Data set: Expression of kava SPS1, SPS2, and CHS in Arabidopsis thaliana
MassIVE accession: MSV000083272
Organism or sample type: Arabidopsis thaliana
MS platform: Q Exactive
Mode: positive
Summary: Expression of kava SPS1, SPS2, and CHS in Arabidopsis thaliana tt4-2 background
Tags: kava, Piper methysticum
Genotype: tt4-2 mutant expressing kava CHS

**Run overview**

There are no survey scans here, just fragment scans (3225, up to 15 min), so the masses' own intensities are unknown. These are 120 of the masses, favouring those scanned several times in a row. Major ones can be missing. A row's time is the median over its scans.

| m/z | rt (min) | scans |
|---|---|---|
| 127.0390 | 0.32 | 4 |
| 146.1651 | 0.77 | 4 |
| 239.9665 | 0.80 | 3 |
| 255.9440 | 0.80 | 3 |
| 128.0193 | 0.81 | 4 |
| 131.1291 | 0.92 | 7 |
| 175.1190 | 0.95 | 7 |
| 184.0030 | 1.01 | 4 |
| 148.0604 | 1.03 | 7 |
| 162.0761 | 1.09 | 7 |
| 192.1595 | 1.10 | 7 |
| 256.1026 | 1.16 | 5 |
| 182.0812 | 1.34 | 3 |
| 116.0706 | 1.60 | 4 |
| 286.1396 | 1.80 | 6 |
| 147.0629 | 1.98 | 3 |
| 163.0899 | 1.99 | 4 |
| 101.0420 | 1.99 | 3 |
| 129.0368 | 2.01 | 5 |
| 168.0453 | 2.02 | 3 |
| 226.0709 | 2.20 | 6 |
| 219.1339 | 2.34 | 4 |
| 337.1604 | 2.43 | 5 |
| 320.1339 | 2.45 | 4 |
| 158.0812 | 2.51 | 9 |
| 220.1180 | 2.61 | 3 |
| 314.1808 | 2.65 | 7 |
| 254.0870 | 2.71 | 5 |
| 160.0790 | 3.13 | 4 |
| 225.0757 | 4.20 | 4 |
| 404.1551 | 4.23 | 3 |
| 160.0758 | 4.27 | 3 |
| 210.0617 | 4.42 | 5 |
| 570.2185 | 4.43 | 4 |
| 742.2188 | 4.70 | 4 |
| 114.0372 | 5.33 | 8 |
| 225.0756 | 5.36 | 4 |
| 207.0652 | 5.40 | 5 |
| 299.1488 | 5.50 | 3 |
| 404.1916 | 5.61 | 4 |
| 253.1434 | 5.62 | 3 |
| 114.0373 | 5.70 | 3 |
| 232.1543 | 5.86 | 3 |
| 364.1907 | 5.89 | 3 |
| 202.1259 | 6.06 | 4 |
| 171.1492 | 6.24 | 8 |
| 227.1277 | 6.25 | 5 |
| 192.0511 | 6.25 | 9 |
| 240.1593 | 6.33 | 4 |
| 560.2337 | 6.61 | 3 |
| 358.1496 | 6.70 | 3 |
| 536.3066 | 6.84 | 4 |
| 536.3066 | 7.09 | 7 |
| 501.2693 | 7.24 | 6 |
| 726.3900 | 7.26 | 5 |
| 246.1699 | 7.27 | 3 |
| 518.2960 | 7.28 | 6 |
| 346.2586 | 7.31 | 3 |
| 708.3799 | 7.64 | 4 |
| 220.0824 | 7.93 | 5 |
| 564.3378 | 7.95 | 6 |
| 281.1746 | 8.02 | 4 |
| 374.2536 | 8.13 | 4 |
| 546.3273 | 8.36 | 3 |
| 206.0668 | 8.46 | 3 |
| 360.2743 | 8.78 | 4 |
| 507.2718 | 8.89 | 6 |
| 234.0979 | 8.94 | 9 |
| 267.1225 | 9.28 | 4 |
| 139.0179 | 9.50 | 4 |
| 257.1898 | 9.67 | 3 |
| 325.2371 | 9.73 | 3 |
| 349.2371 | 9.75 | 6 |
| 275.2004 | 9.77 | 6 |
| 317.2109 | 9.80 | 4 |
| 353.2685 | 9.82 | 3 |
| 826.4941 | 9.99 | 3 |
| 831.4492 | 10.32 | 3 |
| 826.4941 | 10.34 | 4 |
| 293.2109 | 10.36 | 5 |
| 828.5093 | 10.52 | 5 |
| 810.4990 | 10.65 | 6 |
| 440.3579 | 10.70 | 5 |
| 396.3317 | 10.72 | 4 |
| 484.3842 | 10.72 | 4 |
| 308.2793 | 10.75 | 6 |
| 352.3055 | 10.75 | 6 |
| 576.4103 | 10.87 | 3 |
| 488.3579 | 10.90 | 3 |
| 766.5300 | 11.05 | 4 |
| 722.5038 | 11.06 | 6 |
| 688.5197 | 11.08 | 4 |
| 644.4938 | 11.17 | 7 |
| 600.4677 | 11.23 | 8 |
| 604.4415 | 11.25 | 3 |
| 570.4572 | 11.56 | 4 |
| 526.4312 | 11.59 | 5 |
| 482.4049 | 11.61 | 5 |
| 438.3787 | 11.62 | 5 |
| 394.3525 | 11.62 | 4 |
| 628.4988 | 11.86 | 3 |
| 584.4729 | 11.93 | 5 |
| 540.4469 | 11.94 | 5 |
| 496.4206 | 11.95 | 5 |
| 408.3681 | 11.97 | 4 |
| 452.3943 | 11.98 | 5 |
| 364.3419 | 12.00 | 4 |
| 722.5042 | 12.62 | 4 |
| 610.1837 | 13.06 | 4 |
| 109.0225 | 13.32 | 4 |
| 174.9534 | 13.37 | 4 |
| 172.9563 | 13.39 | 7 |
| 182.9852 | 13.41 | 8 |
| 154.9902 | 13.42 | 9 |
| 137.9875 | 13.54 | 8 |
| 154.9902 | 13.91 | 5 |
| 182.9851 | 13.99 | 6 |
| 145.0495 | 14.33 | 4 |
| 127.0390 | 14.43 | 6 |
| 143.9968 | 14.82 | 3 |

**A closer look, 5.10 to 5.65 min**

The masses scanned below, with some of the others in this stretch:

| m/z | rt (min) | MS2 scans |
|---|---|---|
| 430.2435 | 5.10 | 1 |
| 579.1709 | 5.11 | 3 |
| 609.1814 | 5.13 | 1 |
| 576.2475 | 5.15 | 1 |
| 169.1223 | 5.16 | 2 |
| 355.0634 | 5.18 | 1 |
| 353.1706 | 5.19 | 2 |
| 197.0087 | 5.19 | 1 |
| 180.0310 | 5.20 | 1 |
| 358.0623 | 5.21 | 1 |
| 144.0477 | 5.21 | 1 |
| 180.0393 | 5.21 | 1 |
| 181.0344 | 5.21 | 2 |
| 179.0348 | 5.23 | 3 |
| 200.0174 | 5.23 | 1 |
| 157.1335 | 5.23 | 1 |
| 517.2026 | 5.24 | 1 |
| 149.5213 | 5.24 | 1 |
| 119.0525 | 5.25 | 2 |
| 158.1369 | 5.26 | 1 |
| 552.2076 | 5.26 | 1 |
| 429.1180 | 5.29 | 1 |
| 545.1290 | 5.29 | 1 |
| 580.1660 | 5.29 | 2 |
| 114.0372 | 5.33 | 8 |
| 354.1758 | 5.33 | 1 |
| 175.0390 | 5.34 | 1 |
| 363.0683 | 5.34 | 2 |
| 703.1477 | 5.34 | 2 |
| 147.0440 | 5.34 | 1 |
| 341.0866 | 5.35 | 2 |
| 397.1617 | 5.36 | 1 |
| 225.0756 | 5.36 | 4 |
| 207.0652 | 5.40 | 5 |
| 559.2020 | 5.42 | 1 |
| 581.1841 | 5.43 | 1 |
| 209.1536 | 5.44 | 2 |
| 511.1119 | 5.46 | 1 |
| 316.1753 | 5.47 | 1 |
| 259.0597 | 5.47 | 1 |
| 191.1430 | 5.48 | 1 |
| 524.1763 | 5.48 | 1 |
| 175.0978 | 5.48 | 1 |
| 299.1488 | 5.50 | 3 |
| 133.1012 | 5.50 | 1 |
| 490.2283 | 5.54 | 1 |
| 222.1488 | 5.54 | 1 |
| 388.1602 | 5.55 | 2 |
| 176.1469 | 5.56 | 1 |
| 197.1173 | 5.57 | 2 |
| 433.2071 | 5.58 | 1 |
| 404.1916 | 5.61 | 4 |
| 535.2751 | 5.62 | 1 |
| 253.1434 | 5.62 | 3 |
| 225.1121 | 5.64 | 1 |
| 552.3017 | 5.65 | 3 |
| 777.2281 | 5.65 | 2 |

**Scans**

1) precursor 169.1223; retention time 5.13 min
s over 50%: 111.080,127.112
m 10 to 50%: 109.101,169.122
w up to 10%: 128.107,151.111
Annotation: The ion is C10H17O2+. Estimated probability 1.00.

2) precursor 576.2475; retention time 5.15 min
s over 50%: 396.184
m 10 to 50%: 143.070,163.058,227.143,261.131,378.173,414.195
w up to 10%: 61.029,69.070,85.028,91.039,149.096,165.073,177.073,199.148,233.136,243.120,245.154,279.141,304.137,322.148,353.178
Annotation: The ion is C26H42NO11S+. Estimated probability 0.93.

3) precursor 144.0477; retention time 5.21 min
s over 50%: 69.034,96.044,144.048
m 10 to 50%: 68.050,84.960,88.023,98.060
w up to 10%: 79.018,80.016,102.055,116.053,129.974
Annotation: Assigned product ions: 116.053 C5H10NS+, 98.060 C5H8NO+, 96.044 C5H6NO+, 79.018 C5H3O+, 69.034 C4H5O+, 68.050 C4H6N+. The ion is C6H10NOS+. Estimated probability 1.00.

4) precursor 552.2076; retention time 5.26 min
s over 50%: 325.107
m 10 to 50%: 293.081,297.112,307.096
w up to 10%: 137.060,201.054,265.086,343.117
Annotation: Ion C26H34NO12+, likely [M+NH4]+ of C26H30O12; structure open. Estimated probability 0.99.
Structure candidates for C26H30O12 [M+NH4]+, most likely first:
  COc1cc(C2Oc3c(OC)cc(C=CC(=O)OC4OC(CO)C(O)C(O)C4O)cc3C2CO)ccc1O (in silico) 6%
  Aegineoside, COc1cc(C2Oc3c(OC)cc(C=CC(=O)O)cc3C2CO)ccc1OC1OC(CO)C(O)C(O)C1O 4%
  none of these 90%

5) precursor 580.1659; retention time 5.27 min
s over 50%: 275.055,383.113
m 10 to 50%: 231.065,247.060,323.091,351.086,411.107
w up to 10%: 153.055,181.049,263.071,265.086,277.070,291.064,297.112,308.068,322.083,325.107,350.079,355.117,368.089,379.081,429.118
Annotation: The ion is C26H30NO14+. Estimated probability 0.95.

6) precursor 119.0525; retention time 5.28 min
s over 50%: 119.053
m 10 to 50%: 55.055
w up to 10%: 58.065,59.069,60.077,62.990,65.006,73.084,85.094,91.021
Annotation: Fragment formulas: 91.021 C3H7OS+, 65.006 CH5OS+, 62.990 CH3OS+, 55.055 C4H7+. The ion is C5H11OS+. May be an in-source fragment. Estimated probability 1.00.

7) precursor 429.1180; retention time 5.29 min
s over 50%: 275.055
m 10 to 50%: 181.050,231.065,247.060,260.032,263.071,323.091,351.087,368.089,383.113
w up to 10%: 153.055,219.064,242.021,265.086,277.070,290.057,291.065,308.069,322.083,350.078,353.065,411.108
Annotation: The ion is C22H21O9+. Estimated probability 1.00.

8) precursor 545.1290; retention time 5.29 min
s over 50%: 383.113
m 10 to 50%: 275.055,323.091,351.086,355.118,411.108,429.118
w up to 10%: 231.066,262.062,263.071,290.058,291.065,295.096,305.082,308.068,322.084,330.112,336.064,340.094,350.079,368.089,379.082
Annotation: Tentative composition C26H25O13+. Estimated probability 0.85.

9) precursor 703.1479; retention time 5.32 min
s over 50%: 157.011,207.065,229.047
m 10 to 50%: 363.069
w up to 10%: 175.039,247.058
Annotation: The ion is C30H32NaO18+. Estimated probability 1.00. Class: Cinnamic acids and derivatives.

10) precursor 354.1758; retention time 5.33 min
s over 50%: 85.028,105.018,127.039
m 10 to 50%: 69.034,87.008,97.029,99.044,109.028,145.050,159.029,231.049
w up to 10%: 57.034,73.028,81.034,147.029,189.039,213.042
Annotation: Peaks explained: 145.050 C6H9O4+, 127.039 C6H7O3+, 105.018 C3H5O4+, 85.028 C4H5O2+. Ion C14H28NO9+, likely [M+NH4]+ of C14H24O9; structure open. Estimated probability 0.99. Class: Fatty Acyls.
Structure candidates for C14H24O9 [M+NH4]+, most likely first:
  CC(C)CCOC1OC(COC(=O)CC(=O)O)C(O)C(O)C1O (in silico) 7%
  CCCCCOC1OC(COC(=O)CC(=O)O)C(O)C(O)C1O (in silico) 5%
  none of these 88%

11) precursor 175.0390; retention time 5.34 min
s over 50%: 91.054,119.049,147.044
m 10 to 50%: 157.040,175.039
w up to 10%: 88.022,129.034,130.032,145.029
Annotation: Peaks explained: 147.044 C9H7O2+, 145.029 C9H5O2+, 119.049 C8H7O+, 91.054 C7H7+. The ion is C10H7O3+. May be an in-source fragment. Estimated probability 1.00.

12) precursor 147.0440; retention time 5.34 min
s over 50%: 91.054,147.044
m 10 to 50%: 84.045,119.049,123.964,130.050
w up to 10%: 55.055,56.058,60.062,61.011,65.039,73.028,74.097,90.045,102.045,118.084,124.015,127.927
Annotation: The ion is C9H7O2+. Estimated probability 1.00.

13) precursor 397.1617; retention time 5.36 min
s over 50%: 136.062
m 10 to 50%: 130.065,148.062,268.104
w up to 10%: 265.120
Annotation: Assigned product ions: 268.104 C10H14N5O4+, 136.062 C5H6N5+, 130.065 C9H8N+. Ion C19H21N6O4+, likely [M+H]+ of C19H20N6O4; structure open. Estimated probability 1.00. Class: Purine nucleosides.
Structure candidates for C19H20N6O4 [M+H]+, most likely first:
  OCC1OC(n2cnc3c(NCc4c[nH]c5ccccc45)ncnc32)C(O)C1O (in silico) 22%
  none of these 78%

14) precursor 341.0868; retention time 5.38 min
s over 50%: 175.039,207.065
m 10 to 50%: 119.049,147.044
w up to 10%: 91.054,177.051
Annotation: Assigned ions: 207.065 C11H11O4+, 175.039 C10H7O3+, 147.044 C9H7O2+, 119.049 C8H7O+, 91.054 C7H7+. C15H16O9, seen as [M+H]+. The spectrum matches Sinapoyl malate, COc1cc(C=CC(=O)OC(CC(=O)O)C(=O)O)cc(OC)c1O (MSI level 2). Class: Cinnamic acids and derivatives.

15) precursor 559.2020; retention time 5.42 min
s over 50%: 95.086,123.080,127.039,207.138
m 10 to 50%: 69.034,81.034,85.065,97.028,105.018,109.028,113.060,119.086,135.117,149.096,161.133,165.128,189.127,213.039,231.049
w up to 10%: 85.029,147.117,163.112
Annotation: Ion C25H35O14+, likely [M+H]+ of C25H34O14; structure open. Estimated probability 0.76.

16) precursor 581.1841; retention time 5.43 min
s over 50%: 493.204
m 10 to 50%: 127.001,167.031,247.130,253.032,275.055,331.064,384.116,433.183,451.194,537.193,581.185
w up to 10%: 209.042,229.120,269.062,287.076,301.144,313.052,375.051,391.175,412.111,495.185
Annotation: Elutes with scan 15, and together they fit one molecule, C25H34O14, as [M+H]+ there and [M+Na]+ here. So this ion is probably C25H34NaO14+.

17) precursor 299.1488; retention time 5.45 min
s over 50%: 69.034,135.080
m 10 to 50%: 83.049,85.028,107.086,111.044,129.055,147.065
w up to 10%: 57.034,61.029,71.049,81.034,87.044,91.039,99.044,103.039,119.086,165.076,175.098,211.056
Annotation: Ion C15H23O6+, likely [M+H]+ of C15H22O6; structure open. Estimated probability 0.98.
Structure candidates for C15H22O6 [M+H]+, most likely first:
  Cc1ccc(C2OCC(O)C(C(O)C(O)CO)O2)cc1C 14%
  Cc1ccc(C2OC(CO)C(O)C(C(O)CO)O2)cc1C 11%
  Cc1ccc(C2OCC(O)C(C(O)C(O)CO)O2)c(C)c1 5%
  none of these 70%

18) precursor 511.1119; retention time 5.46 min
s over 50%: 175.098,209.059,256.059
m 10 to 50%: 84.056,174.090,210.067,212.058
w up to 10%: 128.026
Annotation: The ion is C18H21Cl2N10O4+. Estimated probability 0.99. Class: Organonitrogen compounds.

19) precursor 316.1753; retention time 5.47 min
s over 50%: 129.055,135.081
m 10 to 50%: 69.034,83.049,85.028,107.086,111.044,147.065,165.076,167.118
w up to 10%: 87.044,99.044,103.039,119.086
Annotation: Elutes with scan 17, and the two masses fit one molecule, C15H22O6, as [M+H]+ there and [M+NH4]+ here. That would make the ion C15H26NO6+.

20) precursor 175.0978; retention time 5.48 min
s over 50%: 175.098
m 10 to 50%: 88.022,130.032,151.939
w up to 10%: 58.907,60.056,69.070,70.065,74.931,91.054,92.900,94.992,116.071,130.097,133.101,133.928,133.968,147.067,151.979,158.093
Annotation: Small ions: 133.101 C10H13+, 70.065 C4H8N+, 69.070 C5H9+. Commonly read as 70.065 (proline immonium), though other structures fit. No confident formula. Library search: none.

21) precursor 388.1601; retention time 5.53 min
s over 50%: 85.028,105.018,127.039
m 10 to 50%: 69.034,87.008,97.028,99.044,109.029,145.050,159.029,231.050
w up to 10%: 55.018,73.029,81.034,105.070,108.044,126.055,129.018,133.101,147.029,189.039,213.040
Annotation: Ion C17H26NO9+, likely [M+NH4]+ of C17H22O9; structure open. Estimated probability 0.99.
Structure candidates for C17H22O9 [M+NH4]+, most likely first:
  O=C(O)CC(=O)OCC1OC(OCCc2ccccc2)C(O)C(O)C1O (in silico) 15%
  none of these 85%

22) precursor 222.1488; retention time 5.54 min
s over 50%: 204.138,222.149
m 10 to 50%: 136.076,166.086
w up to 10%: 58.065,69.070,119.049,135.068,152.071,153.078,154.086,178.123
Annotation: Fragment formulas: 204.138 C13H18NO+, 178.123 C11H16NO+, 166.086 C9H12NO2+, 154.086 C8H12NO2+, 136.076 C8H10NO+, 69.070 C5H9+. The ion is C13H20NO2+. Estimated probability 1.00.

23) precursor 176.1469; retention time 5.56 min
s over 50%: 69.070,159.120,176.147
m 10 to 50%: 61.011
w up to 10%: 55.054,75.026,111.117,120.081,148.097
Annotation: The ion is C9H22NS+. Estimated probability 1.00.

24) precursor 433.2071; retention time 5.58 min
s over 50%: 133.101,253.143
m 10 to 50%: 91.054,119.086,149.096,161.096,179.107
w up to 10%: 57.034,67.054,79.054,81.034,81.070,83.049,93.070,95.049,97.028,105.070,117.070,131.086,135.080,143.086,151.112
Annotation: Ion C20H33O10+, likely [M+H]+ of C20H32O10; structure open. Estimated probability 0.96.

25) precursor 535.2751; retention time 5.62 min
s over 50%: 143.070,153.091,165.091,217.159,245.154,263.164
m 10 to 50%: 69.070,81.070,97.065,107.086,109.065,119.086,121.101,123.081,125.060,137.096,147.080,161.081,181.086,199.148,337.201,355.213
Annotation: Assigned ions: 245.154 C16H21O2+, 153.091 C9H13O2+, 143.070 C7H11O3+. The ion is C25H43O12+. Estimated probability 0.94.

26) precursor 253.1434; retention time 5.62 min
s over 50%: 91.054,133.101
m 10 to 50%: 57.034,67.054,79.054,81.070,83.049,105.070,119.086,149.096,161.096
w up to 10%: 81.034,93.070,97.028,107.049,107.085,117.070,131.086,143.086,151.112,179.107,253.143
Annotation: Peaks explained: 133.101 C10H13+, 91.054 C7H7+. The ion is C14H21O4+. Estimated probability 1.00.

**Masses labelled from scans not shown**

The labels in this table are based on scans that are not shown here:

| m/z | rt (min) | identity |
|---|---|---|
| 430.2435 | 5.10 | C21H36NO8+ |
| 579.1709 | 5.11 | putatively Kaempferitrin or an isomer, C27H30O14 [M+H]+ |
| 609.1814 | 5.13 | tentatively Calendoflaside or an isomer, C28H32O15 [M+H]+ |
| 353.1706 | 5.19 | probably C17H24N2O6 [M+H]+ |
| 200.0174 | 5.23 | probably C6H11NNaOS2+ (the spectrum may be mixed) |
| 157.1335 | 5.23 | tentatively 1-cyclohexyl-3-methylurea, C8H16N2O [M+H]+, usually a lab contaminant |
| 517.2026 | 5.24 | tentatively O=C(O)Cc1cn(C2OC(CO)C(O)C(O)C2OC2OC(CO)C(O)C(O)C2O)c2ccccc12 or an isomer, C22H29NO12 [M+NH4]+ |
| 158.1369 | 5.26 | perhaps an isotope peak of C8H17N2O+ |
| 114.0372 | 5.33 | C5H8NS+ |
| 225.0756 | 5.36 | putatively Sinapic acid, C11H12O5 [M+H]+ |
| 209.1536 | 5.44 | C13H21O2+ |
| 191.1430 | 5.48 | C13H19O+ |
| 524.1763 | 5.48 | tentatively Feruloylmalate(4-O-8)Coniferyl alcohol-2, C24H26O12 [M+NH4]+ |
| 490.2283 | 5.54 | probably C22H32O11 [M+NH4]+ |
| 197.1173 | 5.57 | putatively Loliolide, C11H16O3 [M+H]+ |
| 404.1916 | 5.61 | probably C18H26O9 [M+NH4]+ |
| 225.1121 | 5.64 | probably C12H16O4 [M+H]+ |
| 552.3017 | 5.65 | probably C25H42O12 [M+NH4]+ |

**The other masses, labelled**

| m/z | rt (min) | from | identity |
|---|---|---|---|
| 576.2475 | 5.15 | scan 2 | C26H42NO11S+ |
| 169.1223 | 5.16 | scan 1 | C10H17O2+ |
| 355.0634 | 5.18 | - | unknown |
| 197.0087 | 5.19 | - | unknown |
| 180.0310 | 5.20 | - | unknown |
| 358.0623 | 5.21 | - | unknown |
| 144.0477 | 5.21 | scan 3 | C6H10NOS+ |
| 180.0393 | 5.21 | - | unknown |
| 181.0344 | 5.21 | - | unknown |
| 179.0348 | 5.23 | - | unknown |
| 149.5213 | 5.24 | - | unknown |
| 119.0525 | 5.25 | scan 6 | C5H11OS+ |
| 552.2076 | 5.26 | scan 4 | probably C26H30O12 [M+NH4]+ |
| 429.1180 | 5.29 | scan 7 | C22H21O9+ |
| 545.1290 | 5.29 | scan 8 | tentatively C26H25O13+ |
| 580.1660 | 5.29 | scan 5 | C26H30NO14+ |
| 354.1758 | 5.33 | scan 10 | probably C14H24O9 [M+NH4]+ |
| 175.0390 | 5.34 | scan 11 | C10H7O3+ |
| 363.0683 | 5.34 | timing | probably [M+Na]+ of the molecule that gives 341.0866 (putatively Sinapoyl malate) |
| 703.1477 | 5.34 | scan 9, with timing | probably [2M+Na]+ of the molecule that gives 341.0866 (putatively Sinapoyl malate) |
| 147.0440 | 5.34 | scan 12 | C9H7O2+ |
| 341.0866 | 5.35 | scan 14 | putatively Sinapoyl malate, C15H16O9 [M+H]+ |
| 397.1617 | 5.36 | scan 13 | probably C19H20N6O4 [M+H]+ |
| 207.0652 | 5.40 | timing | probably [M+H-H2O]+ of the molecule that gives 225.0756 (putatively Sinapic acid) |
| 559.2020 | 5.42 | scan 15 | probably C25H34O14 [M+H]+ |
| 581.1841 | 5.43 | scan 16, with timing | probably [M+Na]+ of the molecule that gives 559.2020 (C25H34O14) |
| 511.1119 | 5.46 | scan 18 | C18H21Cl2N10O4+ |
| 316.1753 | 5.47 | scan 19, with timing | probably [M+NH4]+ of the molecule that gives 299.1488 (C15H22O6) |
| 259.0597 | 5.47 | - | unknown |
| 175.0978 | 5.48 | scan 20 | unknown |
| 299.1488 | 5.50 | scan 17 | probably C15H22O6 [M+H]+ |
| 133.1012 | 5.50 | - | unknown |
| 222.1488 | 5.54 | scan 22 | C13H20NO2+ |
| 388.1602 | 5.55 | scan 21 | probably C17H22O9 [M+NH4]+ |
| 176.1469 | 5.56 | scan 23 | C9H22NS+ |
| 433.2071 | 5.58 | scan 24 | probably C20H32O10 [M+H]+ |
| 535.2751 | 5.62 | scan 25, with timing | probably [M+H]+ of the molecule that gives 552.3017 (C25H42O12) |
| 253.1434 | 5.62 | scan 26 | C14H21O4+ |
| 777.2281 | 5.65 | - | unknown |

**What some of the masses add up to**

- At 5.35 min, 3 masses probably come from one molecule, putatively Sinapoyl malate (C15H16O9): 341.0866 [M+H]+, 363.0683 [M+Na]+ and 703.1477 [2M+Na]+.
- At 5.36 min, 2 masses probably come from one molecule, putatively Sinapic acid (C11H12O5): 225.0756 [M+H]+ and 207.0652 [M+H-H2O]+.
- At 5.42 min, 2 masses probably come from one molecule, C25H34O14: 559.2020 [M+H]+ and 581.1841 [M+Na]+.
- At 5.50 min, 2 masses probably come from one molecule, C15H22O6: 299.1488 [M+H]+ and 316.1753 [M+NH4]+.
- At 5.65 min, 2 masses probably come from one molecule, C25H42O12: 552.3017 [M+NH4]+ and 535.2751 [M+H]+.